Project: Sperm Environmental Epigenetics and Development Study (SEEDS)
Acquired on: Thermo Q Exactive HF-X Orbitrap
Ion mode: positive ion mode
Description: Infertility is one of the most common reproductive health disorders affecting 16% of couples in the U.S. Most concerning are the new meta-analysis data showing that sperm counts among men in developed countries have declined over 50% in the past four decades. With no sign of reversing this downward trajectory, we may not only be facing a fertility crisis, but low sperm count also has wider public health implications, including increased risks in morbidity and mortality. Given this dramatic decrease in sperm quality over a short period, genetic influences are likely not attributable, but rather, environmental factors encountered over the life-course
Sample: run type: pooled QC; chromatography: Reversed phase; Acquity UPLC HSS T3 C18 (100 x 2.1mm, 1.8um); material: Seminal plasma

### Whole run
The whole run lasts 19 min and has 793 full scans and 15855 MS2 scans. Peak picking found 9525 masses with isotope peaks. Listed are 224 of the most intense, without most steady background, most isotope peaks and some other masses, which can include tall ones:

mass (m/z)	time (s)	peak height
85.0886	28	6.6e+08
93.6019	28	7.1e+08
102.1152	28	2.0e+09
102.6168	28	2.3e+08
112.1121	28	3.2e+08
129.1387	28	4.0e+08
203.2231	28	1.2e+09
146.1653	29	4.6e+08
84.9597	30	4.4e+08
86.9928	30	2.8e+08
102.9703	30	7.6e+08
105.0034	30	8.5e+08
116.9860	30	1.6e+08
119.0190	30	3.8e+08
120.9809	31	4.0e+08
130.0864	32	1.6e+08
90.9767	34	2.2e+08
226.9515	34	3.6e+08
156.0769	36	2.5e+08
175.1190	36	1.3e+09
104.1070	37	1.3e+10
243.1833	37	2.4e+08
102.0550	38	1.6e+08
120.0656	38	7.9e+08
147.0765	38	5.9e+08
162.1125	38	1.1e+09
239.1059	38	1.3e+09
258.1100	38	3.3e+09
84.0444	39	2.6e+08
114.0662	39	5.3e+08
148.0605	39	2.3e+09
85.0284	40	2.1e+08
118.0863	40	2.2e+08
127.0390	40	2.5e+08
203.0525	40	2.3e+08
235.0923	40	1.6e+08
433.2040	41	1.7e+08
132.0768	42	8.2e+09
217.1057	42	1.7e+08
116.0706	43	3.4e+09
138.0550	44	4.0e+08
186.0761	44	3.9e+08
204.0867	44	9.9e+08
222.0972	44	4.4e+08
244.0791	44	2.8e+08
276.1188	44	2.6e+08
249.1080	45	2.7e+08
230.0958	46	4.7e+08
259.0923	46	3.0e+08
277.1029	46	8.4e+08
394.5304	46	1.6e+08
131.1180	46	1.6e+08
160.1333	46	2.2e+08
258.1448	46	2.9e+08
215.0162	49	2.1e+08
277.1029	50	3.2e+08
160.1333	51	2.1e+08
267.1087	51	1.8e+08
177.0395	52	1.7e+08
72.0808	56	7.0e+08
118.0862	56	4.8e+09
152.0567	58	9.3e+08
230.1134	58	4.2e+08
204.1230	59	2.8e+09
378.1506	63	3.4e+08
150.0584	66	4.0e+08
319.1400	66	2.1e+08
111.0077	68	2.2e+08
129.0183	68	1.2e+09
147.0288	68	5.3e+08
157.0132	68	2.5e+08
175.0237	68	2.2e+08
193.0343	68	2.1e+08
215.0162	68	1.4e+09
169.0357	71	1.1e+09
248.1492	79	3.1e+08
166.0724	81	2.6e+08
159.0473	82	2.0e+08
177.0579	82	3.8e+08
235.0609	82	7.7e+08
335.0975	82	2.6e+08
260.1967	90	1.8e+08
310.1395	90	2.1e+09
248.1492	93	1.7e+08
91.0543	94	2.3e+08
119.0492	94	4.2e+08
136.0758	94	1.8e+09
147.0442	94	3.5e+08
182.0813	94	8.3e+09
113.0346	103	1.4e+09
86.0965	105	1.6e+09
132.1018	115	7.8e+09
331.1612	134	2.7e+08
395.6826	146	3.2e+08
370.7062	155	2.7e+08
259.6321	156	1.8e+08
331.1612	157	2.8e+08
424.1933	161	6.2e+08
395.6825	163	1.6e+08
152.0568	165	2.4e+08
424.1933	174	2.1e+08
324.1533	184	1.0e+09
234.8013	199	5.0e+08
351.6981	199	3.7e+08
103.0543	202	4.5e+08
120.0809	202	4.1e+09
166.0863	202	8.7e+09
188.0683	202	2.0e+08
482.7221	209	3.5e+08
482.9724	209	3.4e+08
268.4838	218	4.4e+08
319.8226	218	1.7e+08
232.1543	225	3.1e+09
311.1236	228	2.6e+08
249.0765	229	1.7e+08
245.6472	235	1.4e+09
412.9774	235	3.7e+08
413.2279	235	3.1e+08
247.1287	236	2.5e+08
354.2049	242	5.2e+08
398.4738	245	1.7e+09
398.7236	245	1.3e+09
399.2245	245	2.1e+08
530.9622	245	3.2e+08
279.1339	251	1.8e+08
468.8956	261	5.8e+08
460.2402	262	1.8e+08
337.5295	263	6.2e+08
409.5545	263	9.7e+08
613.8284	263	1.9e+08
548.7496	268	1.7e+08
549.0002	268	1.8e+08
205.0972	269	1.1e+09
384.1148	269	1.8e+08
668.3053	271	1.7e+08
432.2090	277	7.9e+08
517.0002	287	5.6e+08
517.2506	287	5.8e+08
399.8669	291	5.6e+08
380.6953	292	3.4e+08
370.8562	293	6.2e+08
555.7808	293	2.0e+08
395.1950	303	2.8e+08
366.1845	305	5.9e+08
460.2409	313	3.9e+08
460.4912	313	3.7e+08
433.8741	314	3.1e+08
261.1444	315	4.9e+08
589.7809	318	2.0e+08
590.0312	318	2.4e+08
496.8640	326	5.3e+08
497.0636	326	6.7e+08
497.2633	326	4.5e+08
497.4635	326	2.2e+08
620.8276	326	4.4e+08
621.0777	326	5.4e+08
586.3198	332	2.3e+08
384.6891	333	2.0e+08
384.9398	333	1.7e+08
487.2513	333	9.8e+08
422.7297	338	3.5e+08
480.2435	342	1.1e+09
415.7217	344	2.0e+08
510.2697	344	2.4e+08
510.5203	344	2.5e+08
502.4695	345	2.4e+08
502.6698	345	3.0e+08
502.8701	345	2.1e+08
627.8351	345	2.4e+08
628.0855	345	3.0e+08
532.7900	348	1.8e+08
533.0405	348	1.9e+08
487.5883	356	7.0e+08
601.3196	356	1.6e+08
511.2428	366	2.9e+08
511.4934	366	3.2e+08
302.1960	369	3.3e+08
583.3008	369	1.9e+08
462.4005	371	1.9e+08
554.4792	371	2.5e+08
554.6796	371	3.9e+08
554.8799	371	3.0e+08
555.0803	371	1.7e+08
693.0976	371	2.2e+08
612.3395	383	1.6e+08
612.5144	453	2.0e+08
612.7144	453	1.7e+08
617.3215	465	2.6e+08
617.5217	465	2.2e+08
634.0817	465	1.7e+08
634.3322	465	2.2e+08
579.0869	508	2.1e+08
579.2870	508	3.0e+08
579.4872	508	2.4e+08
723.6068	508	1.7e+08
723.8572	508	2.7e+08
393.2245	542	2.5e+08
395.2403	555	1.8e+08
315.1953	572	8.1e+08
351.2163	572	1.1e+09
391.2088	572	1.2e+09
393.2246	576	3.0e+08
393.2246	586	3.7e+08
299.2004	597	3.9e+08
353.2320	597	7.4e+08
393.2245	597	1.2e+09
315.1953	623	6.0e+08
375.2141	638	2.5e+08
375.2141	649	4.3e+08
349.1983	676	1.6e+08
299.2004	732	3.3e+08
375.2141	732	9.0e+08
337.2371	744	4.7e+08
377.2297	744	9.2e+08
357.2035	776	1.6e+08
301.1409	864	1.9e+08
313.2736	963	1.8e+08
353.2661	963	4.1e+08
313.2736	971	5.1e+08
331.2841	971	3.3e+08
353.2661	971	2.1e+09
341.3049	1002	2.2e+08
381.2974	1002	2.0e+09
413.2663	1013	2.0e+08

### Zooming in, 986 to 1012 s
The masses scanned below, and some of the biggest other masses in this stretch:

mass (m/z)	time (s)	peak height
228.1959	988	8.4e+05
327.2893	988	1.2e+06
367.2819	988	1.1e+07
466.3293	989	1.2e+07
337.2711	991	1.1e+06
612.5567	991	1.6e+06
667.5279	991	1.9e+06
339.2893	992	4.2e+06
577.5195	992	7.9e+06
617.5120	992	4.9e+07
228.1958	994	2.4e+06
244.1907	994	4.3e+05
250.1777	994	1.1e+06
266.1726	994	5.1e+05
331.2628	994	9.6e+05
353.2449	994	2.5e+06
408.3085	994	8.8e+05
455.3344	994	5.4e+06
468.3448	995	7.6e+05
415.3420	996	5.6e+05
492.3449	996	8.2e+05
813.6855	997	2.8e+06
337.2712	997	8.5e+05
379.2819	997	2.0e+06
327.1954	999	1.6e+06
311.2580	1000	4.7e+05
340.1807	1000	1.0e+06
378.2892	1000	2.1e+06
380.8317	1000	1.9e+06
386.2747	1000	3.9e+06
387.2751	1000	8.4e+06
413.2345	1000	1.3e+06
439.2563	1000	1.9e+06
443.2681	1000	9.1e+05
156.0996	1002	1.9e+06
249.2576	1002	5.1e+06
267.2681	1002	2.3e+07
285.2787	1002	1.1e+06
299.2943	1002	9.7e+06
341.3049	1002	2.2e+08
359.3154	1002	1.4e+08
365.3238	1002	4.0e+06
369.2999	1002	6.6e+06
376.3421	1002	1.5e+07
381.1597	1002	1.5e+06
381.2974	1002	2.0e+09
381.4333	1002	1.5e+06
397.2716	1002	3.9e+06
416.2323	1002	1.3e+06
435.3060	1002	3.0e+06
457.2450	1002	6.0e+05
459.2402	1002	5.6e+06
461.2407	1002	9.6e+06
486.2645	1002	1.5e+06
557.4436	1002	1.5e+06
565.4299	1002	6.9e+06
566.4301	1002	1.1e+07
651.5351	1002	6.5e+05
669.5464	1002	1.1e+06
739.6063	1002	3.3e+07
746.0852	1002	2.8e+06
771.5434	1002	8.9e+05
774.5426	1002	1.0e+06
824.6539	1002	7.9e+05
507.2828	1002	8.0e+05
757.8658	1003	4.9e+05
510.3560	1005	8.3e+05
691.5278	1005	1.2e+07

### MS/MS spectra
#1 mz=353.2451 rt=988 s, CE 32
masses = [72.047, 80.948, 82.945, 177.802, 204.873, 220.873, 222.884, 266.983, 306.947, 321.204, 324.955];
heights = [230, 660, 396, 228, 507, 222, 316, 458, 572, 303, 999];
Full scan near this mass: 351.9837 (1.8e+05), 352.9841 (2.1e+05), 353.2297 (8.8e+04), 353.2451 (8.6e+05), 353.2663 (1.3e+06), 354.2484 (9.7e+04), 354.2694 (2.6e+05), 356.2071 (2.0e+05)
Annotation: Composition C22H34NaO2+; not identified further. Another ion of the same compound would help confirm this. The spectrum may be mixed.

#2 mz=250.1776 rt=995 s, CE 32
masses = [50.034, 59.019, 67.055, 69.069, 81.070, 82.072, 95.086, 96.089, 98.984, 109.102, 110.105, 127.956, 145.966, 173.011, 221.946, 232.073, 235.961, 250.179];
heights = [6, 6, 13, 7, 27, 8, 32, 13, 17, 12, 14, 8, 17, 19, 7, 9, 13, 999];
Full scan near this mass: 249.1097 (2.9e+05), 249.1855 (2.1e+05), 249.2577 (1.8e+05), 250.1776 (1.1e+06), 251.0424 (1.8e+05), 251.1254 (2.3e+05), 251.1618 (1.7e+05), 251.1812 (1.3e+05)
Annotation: Composition C13H25NNaO2+; not identified further. Another ion of the same compound would help confirm this.

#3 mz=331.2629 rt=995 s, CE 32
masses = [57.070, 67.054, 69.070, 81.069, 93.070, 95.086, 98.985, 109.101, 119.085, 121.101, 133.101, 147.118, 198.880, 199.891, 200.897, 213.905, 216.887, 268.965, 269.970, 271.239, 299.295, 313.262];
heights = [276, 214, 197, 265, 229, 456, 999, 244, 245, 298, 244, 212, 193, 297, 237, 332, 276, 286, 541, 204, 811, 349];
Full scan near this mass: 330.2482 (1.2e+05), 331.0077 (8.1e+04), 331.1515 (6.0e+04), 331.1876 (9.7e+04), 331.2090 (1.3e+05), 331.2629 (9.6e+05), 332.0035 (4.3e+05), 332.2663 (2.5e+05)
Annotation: Best ion formula, uncertain: C22H35O2+.

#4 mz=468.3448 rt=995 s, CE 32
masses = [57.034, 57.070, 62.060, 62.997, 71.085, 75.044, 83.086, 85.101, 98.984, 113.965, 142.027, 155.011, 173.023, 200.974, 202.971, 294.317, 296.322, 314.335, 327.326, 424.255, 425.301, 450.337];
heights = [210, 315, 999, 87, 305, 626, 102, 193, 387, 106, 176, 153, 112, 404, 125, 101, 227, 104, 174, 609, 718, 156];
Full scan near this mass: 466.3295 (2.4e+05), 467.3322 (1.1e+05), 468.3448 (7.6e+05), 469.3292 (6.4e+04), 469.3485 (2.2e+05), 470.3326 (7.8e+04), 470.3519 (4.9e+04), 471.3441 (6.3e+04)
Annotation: Likely the lipid LPE O-18:0 (C23H50NO6P, [M+H]+).
Peak assignments:
  57.034 = C3H5O+
  57.070 = C4H9+
  62.060 = C2H8NO+
  71.085 = C5H11+
  75.044 = C3H7O2+
  83.086 = C6H11+
  85.101 = C6H13+
  98.984 = H4O4P+
  142.027 = C2H9NO4P+
  155.011 = C3H8O5P+
  327.326 = C21H43O2+ loss of C2H8NO4P

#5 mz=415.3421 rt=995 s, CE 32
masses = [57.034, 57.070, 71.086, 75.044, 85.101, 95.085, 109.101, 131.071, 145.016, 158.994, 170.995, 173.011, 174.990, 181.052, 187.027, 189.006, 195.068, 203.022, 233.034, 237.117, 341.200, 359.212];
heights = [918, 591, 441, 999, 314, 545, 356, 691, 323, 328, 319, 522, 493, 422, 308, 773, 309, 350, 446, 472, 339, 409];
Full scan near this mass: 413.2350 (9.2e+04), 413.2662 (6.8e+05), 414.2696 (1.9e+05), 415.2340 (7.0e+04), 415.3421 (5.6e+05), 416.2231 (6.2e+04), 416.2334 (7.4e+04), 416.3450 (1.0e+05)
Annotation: Composition C24H47O5+; not identified further. A better scan would help confirm this. Much of the strong signal is not assigned to this ion.

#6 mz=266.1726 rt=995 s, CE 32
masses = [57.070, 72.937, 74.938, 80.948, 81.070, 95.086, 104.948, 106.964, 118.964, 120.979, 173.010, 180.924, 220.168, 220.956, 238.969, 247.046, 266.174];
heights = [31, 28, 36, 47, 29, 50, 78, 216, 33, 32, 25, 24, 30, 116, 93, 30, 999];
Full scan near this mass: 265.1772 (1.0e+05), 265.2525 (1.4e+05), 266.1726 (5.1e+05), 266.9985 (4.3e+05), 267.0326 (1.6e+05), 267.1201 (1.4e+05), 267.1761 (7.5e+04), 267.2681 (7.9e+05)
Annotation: Composition C13H25NNaO3+; not identified further. Another ion of the same compound would help confirm this.

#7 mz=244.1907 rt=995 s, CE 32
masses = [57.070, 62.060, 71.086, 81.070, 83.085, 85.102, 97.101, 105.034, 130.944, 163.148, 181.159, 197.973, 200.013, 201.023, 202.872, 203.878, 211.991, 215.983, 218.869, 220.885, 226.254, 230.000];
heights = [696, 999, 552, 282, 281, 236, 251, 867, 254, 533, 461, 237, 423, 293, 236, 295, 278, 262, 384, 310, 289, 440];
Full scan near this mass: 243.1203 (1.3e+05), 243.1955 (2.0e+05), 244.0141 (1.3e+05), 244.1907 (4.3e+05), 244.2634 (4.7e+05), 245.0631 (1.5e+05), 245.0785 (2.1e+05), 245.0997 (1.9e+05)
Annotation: Likely formula C13H25NO3 ([M+H]+, ion C13H26NO3+). The spectrum may be mixed.

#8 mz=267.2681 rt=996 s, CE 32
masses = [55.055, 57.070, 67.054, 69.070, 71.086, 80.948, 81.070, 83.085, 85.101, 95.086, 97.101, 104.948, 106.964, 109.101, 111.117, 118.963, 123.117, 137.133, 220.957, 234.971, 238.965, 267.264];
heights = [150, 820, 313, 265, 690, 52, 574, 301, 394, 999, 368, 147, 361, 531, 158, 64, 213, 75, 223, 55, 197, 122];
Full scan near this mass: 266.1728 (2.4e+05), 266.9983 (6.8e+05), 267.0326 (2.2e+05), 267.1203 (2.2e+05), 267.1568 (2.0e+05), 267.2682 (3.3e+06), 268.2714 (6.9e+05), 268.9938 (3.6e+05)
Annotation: Composition C18H35O+; not identified further.
Peak assignments:
  55.055 = C4H7+
  57.070 = C4H9+
  67.054 = C5H7+
  69.070 = C5H9+ loss of C13H26O
  71.086 = C5H11+ loss of C13H24O
  81.070 = C6H9+ loss of C12H26O
  83.085 = C6H11+ loss of C12H24O
  85.101 = C6H13+ loss of C12H22O
  95.086 = C7H11+ loss of C11H24O
  97.101 = C7H13+ loss of C11H22O
  109.101 = C8H13+ loss of C10H22O
  111.117 = C8H15+ loss of C10H20O
  123.117 = C9H15+ loss of C9H20O
  137.133 = C10H17+ loss of C8H18O

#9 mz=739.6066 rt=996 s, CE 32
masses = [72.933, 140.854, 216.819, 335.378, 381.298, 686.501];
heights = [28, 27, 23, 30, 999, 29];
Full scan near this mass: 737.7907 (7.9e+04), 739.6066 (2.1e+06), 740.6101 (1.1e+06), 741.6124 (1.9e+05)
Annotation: Composition C42H84NaO8+; not identified further. A better scan would help confirm this.
Peak assignments:
  381.298 = C21H42NaO4+

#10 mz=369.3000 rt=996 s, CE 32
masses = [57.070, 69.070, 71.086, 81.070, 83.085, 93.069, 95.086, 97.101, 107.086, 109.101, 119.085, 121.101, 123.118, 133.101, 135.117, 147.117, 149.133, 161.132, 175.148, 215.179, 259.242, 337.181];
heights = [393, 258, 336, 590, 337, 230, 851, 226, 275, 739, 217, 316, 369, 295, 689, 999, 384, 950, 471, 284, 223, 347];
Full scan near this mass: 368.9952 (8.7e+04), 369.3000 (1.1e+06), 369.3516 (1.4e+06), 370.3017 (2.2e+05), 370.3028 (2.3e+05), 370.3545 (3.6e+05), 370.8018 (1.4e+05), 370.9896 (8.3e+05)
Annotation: Composition C22H41O4+; not identified further.
Peak assignments:
  57.070 = C4H9+
  69.070 = C5H9+
  71.086 = C5H11+
  81.070 = C6H9+
  83.085 = C6H11+
  93.069 = C7H9+
  95.086 = C7H11+
  97.101 = C7H13+
  107.086 = C8H11+
  109.101 = C8H13+
  119.085 = C9H11+
  121.101 = C9H13+
  123.118 = C9H15+
  133.101 = C10H13+
  135.117 = C10H15+
  147.117 = C11H15+
  149.133 = C11H17+
  161.132 = C12H17+
  175.148 = C13H19+
  259.242 = C19H31+

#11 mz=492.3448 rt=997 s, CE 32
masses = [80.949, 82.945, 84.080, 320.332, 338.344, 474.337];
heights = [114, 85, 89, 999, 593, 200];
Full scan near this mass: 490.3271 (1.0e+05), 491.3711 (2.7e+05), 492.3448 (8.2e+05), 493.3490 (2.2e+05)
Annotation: Likely the lipid LPE O-20:2 (C25H50NO6P, [M+H]+). A better scan would help confirm this.
Peak assignments:
  84.080 = C5H10N+
  320.332 = C22H42N+ loss of C3H9O6P

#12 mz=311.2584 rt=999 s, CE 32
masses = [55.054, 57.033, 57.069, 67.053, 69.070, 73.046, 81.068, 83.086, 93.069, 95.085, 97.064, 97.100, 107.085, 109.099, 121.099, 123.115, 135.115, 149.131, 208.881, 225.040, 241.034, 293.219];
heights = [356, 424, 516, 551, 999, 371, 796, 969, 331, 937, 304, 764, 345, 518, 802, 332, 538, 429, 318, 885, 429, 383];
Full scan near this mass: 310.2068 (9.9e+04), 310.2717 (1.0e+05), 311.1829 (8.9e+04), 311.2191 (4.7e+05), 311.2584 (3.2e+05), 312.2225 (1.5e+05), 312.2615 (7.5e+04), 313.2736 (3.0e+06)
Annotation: Best ion formula, uncertain: C19H35O3+. This spectrum alone may not be enough to confirm it. The spectrum may be mixed.

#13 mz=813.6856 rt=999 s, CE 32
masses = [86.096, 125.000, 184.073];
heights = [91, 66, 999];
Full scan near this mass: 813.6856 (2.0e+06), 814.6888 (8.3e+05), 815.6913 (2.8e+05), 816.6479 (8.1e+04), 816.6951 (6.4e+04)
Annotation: Fragments are those of a sphingomyelin. Mass fits SM 42:2;O2, C47H93N2O6P, as [M+H]+.
Peak assignments:
  86.096 = C5H12N+
  125.000 = C2H6O4P+
  184.073 = C5H15NO4P+

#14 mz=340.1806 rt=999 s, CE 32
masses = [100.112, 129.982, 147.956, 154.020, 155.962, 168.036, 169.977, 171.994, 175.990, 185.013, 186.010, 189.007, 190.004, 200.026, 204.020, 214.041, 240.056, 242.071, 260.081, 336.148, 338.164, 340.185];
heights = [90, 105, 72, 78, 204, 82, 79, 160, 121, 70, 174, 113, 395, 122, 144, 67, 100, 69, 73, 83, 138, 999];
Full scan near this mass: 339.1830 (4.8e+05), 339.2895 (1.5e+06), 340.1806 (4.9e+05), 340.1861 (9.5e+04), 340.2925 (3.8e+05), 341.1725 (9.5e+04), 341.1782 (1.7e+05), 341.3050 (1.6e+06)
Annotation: By mass alone: 100.112 C6H14N+. The spectrum may be mixed.

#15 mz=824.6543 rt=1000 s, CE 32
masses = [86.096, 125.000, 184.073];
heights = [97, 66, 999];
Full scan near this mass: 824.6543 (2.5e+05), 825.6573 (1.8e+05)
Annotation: Lipid: PC O-40:4 (C48H90NO7P, [M+H]+). Only the total of carbons and double bonds is known.
Peak assignments:
  86.096 = C5H12N+
  125.000 = C2H6O4P+
  184.073 = C5H15NO4P+

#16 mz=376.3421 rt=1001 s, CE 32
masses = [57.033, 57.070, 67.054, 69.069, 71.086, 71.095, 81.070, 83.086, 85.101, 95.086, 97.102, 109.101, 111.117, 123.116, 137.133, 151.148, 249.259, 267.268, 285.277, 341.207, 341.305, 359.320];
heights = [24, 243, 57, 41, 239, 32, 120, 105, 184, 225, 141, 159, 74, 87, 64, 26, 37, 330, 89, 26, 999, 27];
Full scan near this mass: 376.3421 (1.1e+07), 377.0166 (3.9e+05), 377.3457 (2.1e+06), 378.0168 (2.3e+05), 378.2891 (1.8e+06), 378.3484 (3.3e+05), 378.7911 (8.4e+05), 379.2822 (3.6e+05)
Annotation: C21H42O4, [M+NH4]+: MG 18:0 or an isomer (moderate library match).
Peak assignments:
  71.086 = C5H11+
  81.070 = C6H9+
  83.086 = C6H11+
  85.101 = C6H13+
  95.086 = C7H11+
  97.102 = C7H13+
  109.101 = C8H13+
  111.117 = C8H15+
  123.116 = C9H15+
  137.133 = C10H17+
  151.148 = C11H19+
  267.268 = C18H35O+
  341.305 = C21H41O3+ loss of H2O + NH3

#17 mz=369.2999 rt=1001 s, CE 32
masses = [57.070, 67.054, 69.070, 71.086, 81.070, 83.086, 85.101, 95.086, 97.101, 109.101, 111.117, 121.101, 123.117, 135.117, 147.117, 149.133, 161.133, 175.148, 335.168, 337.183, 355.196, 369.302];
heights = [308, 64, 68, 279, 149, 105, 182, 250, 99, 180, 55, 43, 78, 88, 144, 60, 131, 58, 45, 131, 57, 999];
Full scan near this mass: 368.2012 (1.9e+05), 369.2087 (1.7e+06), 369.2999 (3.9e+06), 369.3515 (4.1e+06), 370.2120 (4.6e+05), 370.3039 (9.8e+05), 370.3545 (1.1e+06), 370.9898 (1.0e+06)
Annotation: Likely formula C22H40O4 ([M+H]+, ion C22H41O4+). The spectrum may be mixed.
Peak assignments:
  57.070 = C4H9+
  67.054 = C5H7+
  69.070 = C5H9+
  71.086 = C5H11+
  81.070 = C6H9+
  83.086 = C6H11+
  85.101 = C6H13+
  95.086 = C7H11+
  97.101 = C7H13+
  109.101 = C8H13+
  111.117 = C8H15+
  121.101 = C9H13+
  123.117 = C9H15+
  135.117 = C10H15+
  147.117 = C11H15+
  149.133 = C11H17+
  161.133 = C12H17+
  175.148 = C13H19+
  369.302 = C22H41O4+ precursor
Ranked candidates for C22H40O4 [M+H]+:
  [(3S)-2-oxooxolan-3-yl] octadecanoate, CCCCCCCCCCCCCCCCCC(=O)OC1CCOC1=O 27%
  other 73%

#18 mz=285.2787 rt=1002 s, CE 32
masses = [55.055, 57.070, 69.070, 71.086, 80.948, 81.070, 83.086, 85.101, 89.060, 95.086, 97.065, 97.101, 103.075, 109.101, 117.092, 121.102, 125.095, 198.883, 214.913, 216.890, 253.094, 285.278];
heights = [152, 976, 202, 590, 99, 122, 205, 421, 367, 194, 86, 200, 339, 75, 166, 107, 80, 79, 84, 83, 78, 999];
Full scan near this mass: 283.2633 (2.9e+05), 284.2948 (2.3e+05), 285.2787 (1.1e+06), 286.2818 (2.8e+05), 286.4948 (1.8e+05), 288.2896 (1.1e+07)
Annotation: [M+H]+ of C18H36O2; a weak lead is stearic acid, CCCCCCCCCCCCCCCCCC(=O)O or something close to it. Likely class: Fatty Acyls.
Peak assignments:
  55.055 = C4H7+
  57.070 = C4H9+
  69.070 = C5H9+
  71.086 = C5H11+
  81.070 = C6H9+
  83.086 = C6H11+
  85.101 = C6H13+
  95.086 = C7H11+
  97.065 = C6H9O+
  97.101 = C7H13+ loss of C11H24O2
  103.075 = C5H11O2+ loss of C13H26
  109.101 = C8H13+
  117.092 = C6H13O2+ loss of C12H24
  121.102 = C9H13+
  125.095 = C8H13O+
  285.278 = C18H37O2+ precursor

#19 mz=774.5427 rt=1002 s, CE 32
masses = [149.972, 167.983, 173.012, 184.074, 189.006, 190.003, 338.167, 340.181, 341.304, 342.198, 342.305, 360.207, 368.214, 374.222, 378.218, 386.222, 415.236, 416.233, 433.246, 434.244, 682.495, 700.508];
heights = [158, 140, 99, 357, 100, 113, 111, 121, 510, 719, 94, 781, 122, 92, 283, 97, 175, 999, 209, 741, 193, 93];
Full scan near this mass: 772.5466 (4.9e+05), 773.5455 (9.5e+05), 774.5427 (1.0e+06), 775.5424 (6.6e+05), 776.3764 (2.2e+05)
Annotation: Not annotated.

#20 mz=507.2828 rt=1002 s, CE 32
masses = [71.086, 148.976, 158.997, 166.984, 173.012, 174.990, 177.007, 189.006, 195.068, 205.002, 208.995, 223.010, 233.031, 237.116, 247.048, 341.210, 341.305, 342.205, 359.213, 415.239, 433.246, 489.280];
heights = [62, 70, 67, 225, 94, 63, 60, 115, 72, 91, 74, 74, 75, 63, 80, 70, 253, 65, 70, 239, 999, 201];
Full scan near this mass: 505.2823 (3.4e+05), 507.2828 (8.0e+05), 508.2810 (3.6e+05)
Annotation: By mass alone: 71.086 C5H11+.

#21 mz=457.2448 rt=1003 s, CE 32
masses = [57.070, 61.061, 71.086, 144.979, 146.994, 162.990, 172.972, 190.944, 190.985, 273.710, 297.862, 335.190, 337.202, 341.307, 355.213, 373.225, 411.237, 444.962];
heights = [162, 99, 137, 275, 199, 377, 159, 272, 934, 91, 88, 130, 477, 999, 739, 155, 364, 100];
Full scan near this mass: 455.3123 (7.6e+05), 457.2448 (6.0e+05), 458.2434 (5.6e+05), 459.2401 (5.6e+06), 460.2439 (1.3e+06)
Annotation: By mass alone: 71.086 C5H11+, 57.070 C4H9+.

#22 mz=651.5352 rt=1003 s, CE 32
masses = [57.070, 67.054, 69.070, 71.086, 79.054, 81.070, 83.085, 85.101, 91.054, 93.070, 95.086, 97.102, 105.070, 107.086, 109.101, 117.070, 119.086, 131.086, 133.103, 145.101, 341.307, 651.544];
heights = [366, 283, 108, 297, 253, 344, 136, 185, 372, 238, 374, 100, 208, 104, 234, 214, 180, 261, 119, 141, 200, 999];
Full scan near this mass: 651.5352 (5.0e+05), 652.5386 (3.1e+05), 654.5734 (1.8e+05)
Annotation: Formula candidates: C43H71O4+, score 0.81. Under C43H71O4+: assigned product ions: 145.101 C11H13+, 131.086 C10H11+, 119.086 C9H11+, 117.070 C9H9+, 109.101 C8H13+, 107.086 C8H11+, 105.070 C8H9+, 95.086 C7H11+, 93.070 C7H9+, 91.054 C7H7+, 85.101 C6H13+, 83.085 C6H11+, 81.070 C6H9+, 79.054 C6H7+, 71.086 C5H11+, 69.070 C5H9+, 67.054 C5H7+, 57.070 C4H9+.

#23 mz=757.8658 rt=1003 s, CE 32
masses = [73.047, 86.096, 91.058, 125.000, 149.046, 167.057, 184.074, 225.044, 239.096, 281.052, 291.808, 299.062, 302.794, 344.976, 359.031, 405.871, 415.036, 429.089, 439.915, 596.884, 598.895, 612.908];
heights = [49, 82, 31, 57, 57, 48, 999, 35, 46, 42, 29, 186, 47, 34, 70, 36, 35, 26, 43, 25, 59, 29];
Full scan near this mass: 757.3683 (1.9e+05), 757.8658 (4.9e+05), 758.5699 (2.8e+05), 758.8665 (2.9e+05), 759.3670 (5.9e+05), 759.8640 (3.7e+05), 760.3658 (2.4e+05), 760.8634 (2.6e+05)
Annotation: By mass alone: 149.046 C6H5N4O+, 86.096 C5H12N+.

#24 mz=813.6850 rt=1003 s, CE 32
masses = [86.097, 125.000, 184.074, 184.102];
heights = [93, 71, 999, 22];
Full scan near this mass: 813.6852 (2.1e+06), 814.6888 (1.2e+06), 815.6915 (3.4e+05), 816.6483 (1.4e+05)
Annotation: Fragments are those of a sphingomyelin. Mass fits SM 42:2;O2, C47H93N2O6P, as [M+H]+. Only the total of carbons and double bonds is known.
Peak assignments:
  86.097 = C5H12N+
  125.000 = C2H6O4P+
  184.074 = C5H15NO4P+

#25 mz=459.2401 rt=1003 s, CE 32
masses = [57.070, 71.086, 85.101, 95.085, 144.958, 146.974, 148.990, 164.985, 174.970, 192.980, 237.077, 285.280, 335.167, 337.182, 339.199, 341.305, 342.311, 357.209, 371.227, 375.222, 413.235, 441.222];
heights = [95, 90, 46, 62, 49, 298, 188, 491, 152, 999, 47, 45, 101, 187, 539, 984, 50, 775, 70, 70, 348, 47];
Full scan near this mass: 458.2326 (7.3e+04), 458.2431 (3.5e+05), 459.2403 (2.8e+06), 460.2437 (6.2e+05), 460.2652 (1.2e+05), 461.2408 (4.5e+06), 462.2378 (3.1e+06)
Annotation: Losses from the precursor: CH2O2 to 413.235. By mass alone: 95.085 C7H11+, 71.086 C5H11+, 57.070 C4H9+.

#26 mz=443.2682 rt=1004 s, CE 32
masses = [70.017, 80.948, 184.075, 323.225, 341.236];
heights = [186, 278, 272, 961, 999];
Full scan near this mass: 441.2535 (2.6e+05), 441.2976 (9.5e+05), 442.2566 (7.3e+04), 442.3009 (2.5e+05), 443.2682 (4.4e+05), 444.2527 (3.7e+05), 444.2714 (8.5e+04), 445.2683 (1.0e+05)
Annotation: Formula candidates: C21H39N4O4S+, score 0.14.

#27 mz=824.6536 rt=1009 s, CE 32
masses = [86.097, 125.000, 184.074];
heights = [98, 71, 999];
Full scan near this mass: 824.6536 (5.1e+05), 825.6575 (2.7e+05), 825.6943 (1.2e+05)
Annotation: ether phosphatidylcholine; PC O-40:4; C48H90NO7P; [M+H]+. Only the total of carbons and double bonds is known.
Peak assignments:
  86.097 = C5H12N+
  125.000 = C2H6O4P+
  184.074 = C5H15NO4P+

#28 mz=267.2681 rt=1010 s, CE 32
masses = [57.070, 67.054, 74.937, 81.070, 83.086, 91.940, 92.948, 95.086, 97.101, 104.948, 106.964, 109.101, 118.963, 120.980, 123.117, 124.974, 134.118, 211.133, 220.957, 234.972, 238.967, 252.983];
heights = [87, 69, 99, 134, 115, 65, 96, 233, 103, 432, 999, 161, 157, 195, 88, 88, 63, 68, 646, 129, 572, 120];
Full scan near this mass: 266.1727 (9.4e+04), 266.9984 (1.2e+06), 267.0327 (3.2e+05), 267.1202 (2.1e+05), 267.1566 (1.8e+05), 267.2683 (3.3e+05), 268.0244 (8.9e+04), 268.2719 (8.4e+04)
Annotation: Elutes with scan 16, which has this ion among its fragments, so it may be a piece broken off in the ion source. From this scan alone: Best ion formula, uncertain: C18H35O+. Much of the strong signal is not assigned to this ion. The spectrum may be mixed.

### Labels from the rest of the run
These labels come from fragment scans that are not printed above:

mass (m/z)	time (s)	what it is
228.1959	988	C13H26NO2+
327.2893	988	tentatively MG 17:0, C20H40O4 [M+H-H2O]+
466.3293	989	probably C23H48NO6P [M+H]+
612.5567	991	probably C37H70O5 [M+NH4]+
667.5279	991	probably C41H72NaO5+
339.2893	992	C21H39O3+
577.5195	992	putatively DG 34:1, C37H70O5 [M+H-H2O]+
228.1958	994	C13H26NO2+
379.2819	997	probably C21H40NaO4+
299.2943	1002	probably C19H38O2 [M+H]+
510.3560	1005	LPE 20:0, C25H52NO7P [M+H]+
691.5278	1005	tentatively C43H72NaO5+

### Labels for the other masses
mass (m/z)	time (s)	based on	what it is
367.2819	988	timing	probably [M+Na]+ of the molecule that gives 327.2893 (tentatively MG 17:0)
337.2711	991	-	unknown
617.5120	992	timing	probably [M+Na]+ of the molecule that gives 612.5567 (C37H70O5)
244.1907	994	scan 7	probably C13H25NO3 [M+H]+ (the spectrum may be mixed)
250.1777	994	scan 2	probably C13H25NNaO2+
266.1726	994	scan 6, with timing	probably [M+Na]+ of the molecule that gives 244.1907 (C13H25NO3)
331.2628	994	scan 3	tentatively C22H35O2+
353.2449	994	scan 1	probably C22H34NaO2+ (the spectrum may be mixed)
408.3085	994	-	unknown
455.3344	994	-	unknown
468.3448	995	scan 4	likely LPE O-18:0, C23H50NO6P [M+H]+
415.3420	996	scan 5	probably C24H47O5+ (the spectrum may be mixed)
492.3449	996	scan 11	likely LPE O-20:2, C25H50NO6P [M+H]+
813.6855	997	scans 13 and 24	SM 42:2;O2, C47H93N2O6P [M+H]+
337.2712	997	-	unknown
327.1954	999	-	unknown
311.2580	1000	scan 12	tentatively C19H35O3+ (the spectrum may be mixed)
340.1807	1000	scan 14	unknown
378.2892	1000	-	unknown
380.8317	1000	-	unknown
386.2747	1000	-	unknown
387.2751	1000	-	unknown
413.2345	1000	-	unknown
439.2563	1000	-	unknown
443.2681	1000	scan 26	unknown
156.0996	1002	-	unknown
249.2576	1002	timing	probably [M+H-2H2O]+ of the molecule that gives 285.2787 (tentatively stearic acid or an isomer)
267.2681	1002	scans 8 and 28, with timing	C18H35O+, probably an in-source fragment of the molecule that gives 376.3421 (tentatively MG 18:0 or an isomer)
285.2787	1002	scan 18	tentatively stearic acid or an isomer, C18H36O2 [M+H]+
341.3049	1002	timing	probably [M+H-H2O]+ of the molecule that gives 376.3421 (tentatively MG 18:0 or an isomer)
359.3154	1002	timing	probably [M+H]+ of the molecule that gives 376.3421 (tentatively MG 18:0 or an isomer)
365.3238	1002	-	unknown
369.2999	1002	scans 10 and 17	probably C22H40O4 [M+H]+ (the spectrum may be mixed)
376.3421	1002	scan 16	tentatively MG 18:0 or an isomer, C21H42O4 [M+NH4]+
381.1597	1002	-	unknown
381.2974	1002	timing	probably [M+Na]+ of the molecule that gives 376.3421 (tentatively MG 18:0 or an isomer)
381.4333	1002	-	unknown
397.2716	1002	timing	probably [M+K]+ of the molecule that gives 376.3421 (tentatively MG 18:0 or an isomer)
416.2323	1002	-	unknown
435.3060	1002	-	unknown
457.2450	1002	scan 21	unknown
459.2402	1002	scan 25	unknown
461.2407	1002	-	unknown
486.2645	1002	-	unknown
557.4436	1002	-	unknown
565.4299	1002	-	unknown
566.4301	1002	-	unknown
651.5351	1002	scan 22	unknown
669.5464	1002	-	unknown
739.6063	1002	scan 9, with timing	probably [2M+Na]+ of the molecule that gives 376.3421 (tentatively MG 18:0 or an isomer)
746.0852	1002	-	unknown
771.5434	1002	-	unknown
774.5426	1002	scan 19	unknown
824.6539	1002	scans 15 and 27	PC O-40:4, C48H90NO7P [M+H]+
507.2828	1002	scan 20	unknown
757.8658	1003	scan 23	unknown

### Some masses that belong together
- At 988 s, 2 masses probably come from one molecule, tentatively MG 17:0 (C20H40O4): 327.2893 [M+H-H2O]+ and 367.2819 [M+Na]+.
- At 991 s, 2 masses probably come from one molecule, C37H70O5: 612.5567 [M+NH4]+ and 617.5120 [M+Na]+.
- At 994 s, 2 masses probably come from one molecule, C13H25NO3: 244.1907 [M+H]+ and 266.1726 [M+Na]+.
- At 1002 s, 7 masses probably come from one molecule, tentatively MG 18:0 or an isomer (C21H42O4): 376.3421 [M+NH4]+, 359.3154 [M+H]+, 381.2974 [M+Na]+, 397.2716 [M+K]+, 341.3049 [M+H-H2O]+, 739.6063 [2M+Na]+ and 267.2681 fragment.
- At 1002 s, 2 masses probably come from one molecule, tentatively stearic acid or an isomer (C18H36O2): 285.2787 [M+H]+ and 249.2576 [M+H-2H2O]+.